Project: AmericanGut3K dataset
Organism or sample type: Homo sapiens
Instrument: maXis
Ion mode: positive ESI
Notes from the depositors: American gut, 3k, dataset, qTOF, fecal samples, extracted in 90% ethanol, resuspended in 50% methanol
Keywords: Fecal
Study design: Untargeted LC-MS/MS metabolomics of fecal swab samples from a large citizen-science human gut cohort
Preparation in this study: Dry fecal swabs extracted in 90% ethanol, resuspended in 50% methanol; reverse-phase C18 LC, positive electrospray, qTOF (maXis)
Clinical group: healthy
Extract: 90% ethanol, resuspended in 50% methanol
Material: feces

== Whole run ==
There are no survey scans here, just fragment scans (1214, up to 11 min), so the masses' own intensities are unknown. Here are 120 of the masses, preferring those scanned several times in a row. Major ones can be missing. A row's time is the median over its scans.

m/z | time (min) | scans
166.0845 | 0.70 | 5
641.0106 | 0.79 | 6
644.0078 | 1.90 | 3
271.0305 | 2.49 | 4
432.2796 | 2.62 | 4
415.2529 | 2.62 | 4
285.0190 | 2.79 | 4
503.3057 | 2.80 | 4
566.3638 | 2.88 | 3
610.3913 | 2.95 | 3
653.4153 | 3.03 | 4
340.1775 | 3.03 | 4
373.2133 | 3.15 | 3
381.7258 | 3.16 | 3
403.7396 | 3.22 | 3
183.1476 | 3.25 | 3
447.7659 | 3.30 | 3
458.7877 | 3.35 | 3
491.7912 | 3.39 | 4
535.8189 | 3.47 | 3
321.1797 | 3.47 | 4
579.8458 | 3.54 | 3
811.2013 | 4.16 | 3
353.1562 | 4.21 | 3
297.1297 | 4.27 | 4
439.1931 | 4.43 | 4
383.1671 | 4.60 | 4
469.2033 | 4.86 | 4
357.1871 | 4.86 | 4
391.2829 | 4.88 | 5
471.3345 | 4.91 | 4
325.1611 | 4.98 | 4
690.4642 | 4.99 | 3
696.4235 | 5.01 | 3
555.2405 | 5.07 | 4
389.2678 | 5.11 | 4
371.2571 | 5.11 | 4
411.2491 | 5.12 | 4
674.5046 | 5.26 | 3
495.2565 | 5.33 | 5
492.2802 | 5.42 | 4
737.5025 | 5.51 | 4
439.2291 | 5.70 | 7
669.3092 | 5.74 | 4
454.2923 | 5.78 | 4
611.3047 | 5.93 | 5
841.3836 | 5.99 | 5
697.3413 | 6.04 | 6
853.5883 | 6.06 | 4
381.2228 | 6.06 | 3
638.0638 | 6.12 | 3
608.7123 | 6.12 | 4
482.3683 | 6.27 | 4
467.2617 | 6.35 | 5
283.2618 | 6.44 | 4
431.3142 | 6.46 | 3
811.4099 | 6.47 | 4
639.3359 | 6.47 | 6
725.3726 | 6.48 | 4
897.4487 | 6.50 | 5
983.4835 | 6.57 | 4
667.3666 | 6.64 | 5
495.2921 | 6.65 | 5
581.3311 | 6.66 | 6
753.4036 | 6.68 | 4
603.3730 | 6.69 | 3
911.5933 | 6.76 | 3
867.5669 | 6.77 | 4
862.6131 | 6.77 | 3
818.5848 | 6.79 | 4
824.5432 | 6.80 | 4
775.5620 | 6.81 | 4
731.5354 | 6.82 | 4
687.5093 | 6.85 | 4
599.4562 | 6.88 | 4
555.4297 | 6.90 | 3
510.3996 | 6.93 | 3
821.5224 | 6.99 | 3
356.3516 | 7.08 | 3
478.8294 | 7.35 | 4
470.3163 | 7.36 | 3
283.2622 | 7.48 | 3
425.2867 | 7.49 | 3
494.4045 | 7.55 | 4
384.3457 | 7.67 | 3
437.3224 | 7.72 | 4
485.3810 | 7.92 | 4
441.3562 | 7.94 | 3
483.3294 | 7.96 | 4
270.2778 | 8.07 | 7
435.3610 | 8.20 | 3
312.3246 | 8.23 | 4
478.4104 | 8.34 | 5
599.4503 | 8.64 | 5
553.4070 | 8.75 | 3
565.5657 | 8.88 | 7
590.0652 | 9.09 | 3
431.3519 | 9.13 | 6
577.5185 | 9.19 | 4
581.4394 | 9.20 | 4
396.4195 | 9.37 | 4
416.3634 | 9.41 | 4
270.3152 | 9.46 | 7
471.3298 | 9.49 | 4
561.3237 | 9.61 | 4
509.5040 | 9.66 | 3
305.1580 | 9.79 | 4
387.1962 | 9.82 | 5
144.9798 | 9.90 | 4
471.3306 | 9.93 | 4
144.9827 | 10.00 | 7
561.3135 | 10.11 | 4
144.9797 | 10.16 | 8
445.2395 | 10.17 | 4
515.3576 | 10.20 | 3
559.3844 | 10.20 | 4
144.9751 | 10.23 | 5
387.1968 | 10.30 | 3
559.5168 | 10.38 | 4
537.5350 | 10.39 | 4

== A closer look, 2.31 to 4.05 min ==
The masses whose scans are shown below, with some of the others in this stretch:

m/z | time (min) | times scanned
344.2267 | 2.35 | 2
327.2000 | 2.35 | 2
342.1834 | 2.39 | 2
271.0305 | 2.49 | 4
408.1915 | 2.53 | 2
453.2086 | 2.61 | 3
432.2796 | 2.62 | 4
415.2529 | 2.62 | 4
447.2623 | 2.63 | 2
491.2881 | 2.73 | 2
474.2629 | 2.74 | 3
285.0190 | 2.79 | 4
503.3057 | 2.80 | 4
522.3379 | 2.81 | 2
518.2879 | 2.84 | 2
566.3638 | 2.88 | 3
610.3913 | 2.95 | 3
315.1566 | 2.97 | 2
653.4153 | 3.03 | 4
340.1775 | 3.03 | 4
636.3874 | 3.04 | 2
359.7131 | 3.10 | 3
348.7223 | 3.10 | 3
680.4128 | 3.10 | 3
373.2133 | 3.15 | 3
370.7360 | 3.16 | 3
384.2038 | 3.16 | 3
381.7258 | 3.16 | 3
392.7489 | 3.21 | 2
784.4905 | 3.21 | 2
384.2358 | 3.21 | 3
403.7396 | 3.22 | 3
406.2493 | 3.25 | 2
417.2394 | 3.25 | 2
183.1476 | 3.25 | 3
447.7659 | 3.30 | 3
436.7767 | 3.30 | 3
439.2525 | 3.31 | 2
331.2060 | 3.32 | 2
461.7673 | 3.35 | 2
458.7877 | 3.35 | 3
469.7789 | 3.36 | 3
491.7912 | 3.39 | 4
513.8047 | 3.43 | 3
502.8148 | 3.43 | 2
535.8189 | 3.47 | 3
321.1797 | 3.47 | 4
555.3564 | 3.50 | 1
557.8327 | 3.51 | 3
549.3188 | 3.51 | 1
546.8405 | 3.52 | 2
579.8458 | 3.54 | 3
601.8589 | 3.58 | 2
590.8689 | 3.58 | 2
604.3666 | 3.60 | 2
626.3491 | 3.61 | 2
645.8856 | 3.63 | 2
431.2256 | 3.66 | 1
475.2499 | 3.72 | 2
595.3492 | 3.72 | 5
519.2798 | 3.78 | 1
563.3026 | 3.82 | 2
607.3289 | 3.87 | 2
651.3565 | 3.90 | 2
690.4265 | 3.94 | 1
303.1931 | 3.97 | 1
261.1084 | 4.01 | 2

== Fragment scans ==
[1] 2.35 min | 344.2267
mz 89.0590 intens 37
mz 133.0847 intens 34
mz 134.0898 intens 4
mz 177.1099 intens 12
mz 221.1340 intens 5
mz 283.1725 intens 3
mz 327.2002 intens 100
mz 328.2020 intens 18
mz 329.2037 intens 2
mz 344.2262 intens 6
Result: Best structure, with high confidence: heptaethylene glycol, OCCOCCOCCOCCOCCOCCOCCO (C14H30O8, [M+NH4]+).
Candidates for C14H30O8 [M+NH4]+, with the chance of each: heptaethylene glycol, OCCOCCOCCOCCOCCOCCOCCO 97%; other 3%
Peaks: 344.2262 precursor; 327.2002 C14H31O8+ (NH3 lost); 133.0847 C6H13O3+ from *CCOCCOCCO; 89.0590 C4H9O2+ from *CCOCCO

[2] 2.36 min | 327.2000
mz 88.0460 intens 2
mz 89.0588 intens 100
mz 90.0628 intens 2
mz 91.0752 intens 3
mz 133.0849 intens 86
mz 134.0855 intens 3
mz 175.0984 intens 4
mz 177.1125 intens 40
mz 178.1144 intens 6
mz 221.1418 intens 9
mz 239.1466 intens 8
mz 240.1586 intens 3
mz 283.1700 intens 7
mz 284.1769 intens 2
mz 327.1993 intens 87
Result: Appears at about the same time as scan 1, and the two masses fit one molecule, C14H30O8, as [M+NH4]+ there and [M+H]+ here. Best structure, with high confidence: heptaethylene glycol, OCCOCCOCCOCCOCCOCCOCCO (C14H30O8, [M+H]+).
Candidates for C14H30O8 [M+H]+, with the chance of each: heptaethylene glycol, OCCOCCOCCOCCOCCOCCOCCO 95%; other 5%
Peaks: 327.1993 precursor; 177.1125 C8H17O4+ from *CCOCCOCCOCCO; 133.0849 C6H13O3+ from *CCOCCOCCO; 89.0588 C4H9O2+ from *CCOCCO

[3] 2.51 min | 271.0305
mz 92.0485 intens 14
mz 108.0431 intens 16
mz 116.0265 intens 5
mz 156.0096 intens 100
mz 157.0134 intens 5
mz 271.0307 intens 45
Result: sulfamethizole, C9H10N4O2S2, [M+H]+, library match (level 2). SMILES Cc1nnc(NS(=O)(=O)c2ccc(N)cc2)s1.
Peaks: 271.0307 precursor; 156.0096 C4H4N4OS+•; 116.0265 C3H6N3S+; 92.0485 C6H6N+ from *c1ccc(N)cc1

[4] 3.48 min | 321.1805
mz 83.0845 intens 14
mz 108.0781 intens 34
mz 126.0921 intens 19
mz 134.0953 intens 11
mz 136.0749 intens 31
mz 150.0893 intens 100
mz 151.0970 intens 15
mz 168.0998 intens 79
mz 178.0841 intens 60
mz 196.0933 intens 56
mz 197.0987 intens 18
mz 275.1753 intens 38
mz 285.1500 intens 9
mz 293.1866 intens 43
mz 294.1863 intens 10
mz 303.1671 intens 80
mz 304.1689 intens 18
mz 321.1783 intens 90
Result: Ion formula C17H25N2O4+; adduct and structure open. A better scan would help confirm this.

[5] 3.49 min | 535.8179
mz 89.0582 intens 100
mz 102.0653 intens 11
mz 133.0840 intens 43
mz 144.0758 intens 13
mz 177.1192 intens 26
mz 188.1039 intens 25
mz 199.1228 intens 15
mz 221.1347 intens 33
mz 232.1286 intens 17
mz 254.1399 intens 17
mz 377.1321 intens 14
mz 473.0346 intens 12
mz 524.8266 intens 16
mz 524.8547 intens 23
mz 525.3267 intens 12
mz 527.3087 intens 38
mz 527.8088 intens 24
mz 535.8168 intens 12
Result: By mass alone: 144.0758 C5H10N3O2+, 102.0653 C3H8N3O+.

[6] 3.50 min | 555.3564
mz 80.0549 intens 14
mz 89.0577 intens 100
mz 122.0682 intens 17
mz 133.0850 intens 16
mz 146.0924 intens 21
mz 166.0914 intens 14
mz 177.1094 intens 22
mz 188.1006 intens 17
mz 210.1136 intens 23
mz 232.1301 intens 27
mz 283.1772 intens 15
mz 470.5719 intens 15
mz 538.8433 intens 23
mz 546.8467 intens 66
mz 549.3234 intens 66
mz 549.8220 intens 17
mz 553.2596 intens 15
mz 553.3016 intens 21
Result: Tentative composition C30H51O9+. A better scan would help confirm this. Some main peaks are unassigned, so the spectrum may be mixed.

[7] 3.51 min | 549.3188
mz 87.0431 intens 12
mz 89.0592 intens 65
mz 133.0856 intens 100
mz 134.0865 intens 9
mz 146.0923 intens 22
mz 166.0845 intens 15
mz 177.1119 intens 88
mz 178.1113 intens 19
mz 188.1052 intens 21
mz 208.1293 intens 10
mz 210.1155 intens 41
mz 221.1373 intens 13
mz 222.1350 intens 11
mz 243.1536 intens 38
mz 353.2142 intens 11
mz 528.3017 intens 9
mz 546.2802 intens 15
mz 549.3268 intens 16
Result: By mass alone: 89.0592 C4H9O2+, 87.0431 C4H7O2+.

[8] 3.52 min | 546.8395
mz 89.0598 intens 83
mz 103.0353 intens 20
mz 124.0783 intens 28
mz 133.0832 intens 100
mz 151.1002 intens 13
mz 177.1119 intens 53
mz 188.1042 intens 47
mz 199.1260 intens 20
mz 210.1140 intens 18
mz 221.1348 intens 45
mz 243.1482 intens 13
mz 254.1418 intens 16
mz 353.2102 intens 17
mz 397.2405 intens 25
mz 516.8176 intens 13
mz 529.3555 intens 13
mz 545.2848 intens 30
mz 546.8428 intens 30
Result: By mass alone: 89.0598 C4H9O2+.

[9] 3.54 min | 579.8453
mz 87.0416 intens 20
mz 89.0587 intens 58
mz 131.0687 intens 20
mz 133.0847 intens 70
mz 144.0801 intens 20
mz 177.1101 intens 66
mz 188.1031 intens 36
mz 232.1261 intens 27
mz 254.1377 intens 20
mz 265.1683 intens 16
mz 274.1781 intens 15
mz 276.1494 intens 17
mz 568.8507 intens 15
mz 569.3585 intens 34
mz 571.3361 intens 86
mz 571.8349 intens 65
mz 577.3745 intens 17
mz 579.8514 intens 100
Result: By mass alone: 144.0801 C10H10N+, 89.0587 C4H9O2+.

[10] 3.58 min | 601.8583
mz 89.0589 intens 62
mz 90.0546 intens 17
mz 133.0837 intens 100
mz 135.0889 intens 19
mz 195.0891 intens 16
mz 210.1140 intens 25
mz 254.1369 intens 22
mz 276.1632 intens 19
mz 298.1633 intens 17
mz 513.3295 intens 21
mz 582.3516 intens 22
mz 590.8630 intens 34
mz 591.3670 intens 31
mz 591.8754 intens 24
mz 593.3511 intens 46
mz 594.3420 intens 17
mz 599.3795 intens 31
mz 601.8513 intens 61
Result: By mass alone: 90.0546 C3H8NO2+, 89.0589 C4H9O2+.

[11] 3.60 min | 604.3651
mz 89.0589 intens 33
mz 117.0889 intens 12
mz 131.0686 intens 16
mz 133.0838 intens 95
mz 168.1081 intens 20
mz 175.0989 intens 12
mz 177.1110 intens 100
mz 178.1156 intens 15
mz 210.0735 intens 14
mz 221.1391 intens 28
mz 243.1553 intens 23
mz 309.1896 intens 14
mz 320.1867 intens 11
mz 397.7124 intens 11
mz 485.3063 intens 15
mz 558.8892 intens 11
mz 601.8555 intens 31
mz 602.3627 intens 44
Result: Tentative composition C30H54NO11+. A better scan would help confirm this.

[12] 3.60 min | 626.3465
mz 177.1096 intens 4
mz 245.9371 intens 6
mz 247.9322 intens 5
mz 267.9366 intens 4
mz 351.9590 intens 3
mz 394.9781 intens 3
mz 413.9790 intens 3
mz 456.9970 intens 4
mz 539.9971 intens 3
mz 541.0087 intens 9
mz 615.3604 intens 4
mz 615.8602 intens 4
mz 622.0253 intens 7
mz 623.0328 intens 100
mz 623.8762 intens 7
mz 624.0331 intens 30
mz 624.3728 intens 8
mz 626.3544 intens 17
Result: Tentative composition C30H53NNaO11+. This ion alone may not settle the call. Some main peaks are unassigned, so the spectrum may be mixed.

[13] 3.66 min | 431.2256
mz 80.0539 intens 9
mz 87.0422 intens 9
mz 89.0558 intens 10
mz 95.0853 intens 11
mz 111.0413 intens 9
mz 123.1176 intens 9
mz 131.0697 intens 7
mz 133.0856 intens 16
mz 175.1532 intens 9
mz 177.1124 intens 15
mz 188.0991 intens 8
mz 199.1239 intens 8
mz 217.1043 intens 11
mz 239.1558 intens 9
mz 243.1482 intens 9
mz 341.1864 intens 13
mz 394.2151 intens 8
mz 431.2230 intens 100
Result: Tentative composition C19H36NaO9+. This ion alone may not settle the call.

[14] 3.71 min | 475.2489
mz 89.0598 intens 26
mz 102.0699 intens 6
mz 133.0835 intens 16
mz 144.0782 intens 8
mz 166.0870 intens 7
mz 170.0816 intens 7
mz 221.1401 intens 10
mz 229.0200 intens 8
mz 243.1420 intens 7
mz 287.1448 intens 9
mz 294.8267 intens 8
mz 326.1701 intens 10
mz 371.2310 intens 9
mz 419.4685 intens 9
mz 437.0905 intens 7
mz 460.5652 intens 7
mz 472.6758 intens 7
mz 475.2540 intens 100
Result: By mass alone: 170.0816 C8H12NO3+, 166.0870 C9H12NO2+, 89.0598 C4H9O2+.

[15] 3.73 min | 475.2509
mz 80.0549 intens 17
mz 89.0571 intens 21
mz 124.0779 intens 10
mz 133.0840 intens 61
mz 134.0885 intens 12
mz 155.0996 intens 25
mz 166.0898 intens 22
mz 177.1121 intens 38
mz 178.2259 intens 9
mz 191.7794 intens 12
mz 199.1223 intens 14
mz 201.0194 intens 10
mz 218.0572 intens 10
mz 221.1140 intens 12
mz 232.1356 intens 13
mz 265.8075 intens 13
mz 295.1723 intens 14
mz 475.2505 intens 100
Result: Tentative composition C21H40NaO10+. This ion alone may not settle the call. Some main peaks are unassigned, so the spectrum may be mixed.

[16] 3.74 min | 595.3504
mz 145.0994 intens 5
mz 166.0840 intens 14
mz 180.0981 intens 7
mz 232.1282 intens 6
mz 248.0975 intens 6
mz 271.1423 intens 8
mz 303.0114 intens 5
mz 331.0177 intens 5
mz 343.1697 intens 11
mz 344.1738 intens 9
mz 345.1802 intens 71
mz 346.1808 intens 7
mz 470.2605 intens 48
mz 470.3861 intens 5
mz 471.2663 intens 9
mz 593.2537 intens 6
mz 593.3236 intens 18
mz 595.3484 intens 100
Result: Tentative composition C33H47N4O6+. A better scan would help confirm this.
Peaks: 595.3484 precursor; 345.1802 C19H25N2O4+; 344.1738 C22H22N3O+; 343.1697 C24H23O2+; 271.1423 C16H19N2O2+; 232.1282 C9H18N3O4+; 180.0981 C5H14N3O4+

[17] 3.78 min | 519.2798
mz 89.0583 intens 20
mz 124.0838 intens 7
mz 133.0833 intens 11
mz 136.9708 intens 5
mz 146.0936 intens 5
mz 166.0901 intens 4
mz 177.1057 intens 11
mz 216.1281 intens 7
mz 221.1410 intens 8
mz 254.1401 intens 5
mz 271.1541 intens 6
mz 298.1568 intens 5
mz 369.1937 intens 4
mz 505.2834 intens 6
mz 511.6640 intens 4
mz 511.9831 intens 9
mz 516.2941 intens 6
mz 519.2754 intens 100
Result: Tentative composition C25H43O11+. A better scan would help confirm this.

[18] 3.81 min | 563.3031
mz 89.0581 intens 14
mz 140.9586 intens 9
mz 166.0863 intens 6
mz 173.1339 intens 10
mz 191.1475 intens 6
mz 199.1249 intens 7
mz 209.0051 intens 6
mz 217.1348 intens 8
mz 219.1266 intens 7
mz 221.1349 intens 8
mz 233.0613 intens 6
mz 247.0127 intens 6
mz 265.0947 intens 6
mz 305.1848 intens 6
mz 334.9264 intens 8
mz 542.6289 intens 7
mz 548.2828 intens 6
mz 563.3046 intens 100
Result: Tentative composition C27H47O12+. A better scan would help confirm this.

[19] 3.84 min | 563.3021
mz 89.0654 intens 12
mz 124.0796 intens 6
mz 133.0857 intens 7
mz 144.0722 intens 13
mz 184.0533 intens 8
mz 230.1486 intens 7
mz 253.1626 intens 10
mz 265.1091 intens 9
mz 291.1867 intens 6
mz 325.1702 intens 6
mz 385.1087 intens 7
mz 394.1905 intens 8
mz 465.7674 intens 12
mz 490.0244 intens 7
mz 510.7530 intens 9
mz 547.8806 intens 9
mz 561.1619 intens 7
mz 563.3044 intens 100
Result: Tentative composition C27H47O12+. A better scan would help confirm this.

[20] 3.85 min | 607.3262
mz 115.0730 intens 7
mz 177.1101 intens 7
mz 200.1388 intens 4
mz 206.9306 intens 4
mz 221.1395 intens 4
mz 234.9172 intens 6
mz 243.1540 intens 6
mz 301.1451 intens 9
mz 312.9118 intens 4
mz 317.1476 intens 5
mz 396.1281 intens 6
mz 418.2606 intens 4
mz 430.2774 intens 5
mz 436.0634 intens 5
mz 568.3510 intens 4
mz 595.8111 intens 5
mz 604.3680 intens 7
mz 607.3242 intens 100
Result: Tentative composition C27H52NaO13+. This ion alone may not settle the call.

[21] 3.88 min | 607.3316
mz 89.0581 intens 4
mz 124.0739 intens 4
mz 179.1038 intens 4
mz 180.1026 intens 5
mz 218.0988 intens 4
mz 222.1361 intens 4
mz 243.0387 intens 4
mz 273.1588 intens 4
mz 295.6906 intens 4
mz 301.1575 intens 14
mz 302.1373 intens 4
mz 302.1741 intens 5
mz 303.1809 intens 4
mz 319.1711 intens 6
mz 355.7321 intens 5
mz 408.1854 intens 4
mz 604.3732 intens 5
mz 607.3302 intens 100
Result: Tentative composition C29H51O13+. A better scan would help confirm this.

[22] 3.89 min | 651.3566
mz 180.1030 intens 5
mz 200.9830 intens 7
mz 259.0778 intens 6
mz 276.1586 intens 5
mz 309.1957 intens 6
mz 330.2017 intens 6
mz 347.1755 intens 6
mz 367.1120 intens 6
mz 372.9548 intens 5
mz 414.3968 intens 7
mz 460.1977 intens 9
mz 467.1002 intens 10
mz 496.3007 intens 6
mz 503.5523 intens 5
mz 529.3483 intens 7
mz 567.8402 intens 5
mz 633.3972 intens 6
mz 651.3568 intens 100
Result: Tentative composition C29H56NaO14+. This ion alone may not settle the call.

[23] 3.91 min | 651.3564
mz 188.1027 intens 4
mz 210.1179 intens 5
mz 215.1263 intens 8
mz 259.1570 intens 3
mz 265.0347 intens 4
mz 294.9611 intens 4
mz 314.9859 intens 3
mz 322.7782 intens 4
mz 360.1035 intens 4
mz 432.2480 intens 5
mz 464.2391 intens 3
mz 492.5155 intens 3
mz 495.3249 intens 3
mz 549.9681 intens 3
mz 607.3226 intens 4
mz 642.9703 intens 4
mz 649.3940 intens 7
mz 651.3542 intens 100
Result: Tentative composition C29H56NaO14+. This ion alone may not settle the call.

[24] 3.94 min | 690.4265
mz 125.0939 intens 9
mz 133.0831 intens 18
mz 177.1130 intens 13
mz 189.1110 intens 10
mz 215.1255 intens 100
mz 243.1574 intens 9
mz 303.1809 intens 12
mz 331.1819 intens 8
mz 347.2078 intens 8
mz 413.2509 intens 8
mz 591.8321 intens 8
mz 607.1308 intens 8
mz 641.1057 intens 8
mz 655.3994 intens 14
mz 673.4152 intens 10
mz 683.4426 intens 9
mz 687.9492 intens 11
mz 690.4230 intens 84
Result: Tentative composition C31H64NO15+. A better scan would help confirm this. Some main peaks are unassigned, so the spectrum may be mixed.

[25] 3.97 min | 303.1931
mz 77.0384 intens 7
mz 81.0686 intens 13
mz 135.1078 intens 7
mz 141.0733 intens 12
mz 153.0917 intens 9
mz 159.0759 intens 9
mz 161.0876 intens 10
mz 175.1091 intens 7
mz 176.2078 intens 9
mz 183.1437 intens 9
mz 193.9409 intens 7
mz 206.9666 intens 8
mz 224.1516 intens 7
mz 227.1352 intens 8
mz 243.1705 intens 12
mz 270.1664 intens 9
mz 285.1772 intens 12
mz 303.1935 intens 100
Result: Tentative composition C19H27O3+. A better scan would help confirm this.

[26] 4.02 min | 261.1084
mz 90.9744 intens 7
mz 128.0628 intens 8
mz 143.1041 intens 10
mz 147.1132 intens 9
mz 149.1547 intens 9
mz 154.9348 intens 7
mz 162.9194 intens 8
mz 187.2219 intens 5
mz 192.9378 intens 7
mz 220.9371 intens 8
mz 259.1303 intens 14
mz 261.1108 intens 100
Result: Tentative composition C13H18NaO4+. This ion alone may not settle the call.

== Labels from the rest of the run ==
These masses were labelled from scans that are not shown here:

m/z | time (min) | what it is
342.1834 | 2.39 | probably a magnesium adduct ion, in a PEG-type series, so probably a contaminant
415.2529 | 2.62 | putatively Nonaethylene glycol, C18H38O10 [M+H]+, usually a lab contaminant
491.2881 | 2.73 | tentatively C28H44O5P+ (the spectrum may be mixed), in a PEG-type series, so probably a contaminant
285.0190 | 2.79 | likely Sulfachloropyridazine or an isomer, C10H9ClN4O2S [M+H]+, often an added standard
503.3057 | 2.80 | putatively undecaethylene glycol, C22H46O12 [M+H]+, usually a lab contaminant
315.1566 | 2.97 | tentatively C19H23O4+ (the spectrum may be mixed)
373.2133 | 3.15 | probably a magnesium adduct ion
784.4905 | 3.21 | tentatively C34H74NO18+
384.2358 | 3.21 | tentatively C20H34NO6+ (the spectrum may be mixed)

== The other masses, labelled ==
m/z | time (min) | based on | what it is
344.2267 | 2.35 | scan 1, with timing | probably [M+NH4]+ of the molecule that gives 327.2000 (heptaethylene glycol), usually a lab contaminant
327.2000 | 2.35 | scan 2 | heptaethylene glycol, C14H30O8 [M+H]+, usually a lab contaminant
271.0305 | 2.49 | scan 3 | putatively sulfamethizole, C9H10N4O2S2 [M+H]+, often an added standard
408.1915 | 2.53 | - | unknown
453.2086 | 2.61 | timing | probably [M+K]+ of the molecule that gives 415.2529 (putatively Nonaethylene glycol), usually a lab contaminant
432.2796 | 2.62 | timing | probably [M+NH4]+ of the molecule that gives 415.2529 (putatively Nonaethylene glycol), usually a lab contaminant
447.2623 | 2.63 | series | probably an ethoxylated polymer, one of a series with steps of C2H4O
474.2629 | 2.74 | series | probably an ethoxylated polymer, one of a series with steps of C2H4O
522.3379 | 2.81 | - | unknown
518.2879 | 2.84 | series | probably an ethoxylated polymer, one of a series with steps of C2H4O
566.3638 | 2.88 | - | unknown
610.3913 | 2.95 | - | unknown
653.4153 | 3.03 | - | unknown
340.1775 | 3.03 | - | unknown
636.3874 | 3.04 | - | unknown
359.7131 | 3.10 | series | probably an ethoxylated polymer, one of a series with steps of C2H4O
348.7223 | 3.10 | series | probably an ethoxylated polymer, one of a series with steps of C2H4O
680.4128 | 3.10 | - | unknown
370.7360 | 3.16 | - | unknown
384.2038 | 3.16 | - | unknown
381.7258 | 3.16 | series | probably an ethoxylated polymer, one of a series with steps of C2H4O
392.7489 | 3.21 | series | probably an ethoxylated polymer, one of a series with steps of C2H4O
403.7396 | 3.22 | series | probably an ethoxylated polymer, one of a series with steps of C2H4O
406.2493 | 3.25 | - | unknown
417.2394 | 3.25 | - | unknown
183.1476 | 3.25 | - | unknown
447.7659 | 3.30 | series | probably an ethoxylated polymer, one of a series with steps of C2H4O
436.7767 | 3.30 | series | probably an ethoxylated polymer, one of a series with steps of C2H4O
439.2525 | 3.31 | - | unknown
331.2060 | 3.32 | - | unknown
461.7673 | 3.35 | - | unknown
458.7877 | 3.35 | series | probably an ethoxylated polymer, one of a series with steps of C2H4O
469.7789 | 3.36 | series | probably an ethoxylated polymer, one of a series with steps of C2H4O
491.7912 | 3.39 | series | probably an ethoxylated polymer, one of a series with steps of C2H4O
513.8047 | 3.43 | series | probably an ethoxylated polymer, one of a series with steps of C2H4O
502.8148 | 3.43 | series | probably an ethoxylated polymer, one of a series with steps of C2H4O
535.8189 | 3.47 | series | probably an ethoxylated polymer, one of a series with steps of C2H4O
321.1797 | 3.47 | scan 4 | probably C17H25N2O4+
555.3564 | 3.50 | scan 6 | tentatively C30H51O9+ (the spectrum may be mixed)
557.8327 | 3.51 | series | probably an ethoxylated polymer, one of a series with steps of C2H4O
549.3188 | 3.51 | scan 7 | unknown
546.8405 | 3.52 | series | probably an ethoxylated polymer, one of a series with steps of C2H4O
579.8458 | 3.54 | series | probably an ethoxylated polymer, one of a series with steps of C2H4O
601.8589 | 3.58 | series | probably an ethoxylated polymer, one of a series with steps of C2H4O
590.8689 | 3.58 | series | probably an ethoxylated polymer, one of a series with steps of C2H4O
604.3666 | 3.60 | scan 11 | tentatively C30H54NO11+
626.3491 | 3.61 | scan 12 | tentatively C30H53NNaO11+ (the spectrum may be mixed)
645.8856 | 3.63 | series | probably an ethoxylated polymer, one of a series with steps of C2H4O
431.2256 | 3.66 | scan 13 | tentatively C19H36NaO9+, in a PEG-type series, so probably a contaminant
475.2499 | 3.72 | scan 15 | tentatively C21H40NaO10+ (the spectrum may be mixed), in a PEG-type series, so probably a contaminant
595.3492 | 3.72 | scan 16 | tentatively C33H47N4O6+
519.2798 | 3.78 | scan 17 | tentatively C25H43O11+, in a PEG-type series, so probably a contaminant
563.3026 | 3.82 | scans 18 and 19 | tentatively C27H47O12+, in a PEG-type series, so probably a contaminant
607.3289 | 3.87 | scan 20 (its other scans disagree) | tentatively C27H52NaO13+, in a PEG-type series, so probably a contaminant
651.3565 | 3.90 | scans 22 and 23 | tentatively C29H56NaO14+, in a PEG-type series, so probably a contaminant
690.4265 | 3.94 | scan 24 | tentatively C31H64NO15+ (the spectrum may be mixed)
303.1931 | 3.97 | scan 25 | tentatively C19H27O3+
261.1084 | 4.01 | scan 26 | tentatively C13H18NaO4+

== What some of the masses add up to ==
- At 2.35 min, 2 masses probably come from one molecule, heptaethylene glycol (C14H30O8), usually a lab contaminant: 327.2000 [M+H]+ and 344.2267 [M+NH4]+.
- At 2.62 min, 3 masses probably come from one molecule, putatively Nonaethylene glycol (C18H38O10), usually a lab contaminant: 415.2529 [M+H]+, 432.2796 [M+NH4]+ and 453.2086 [M+K]+.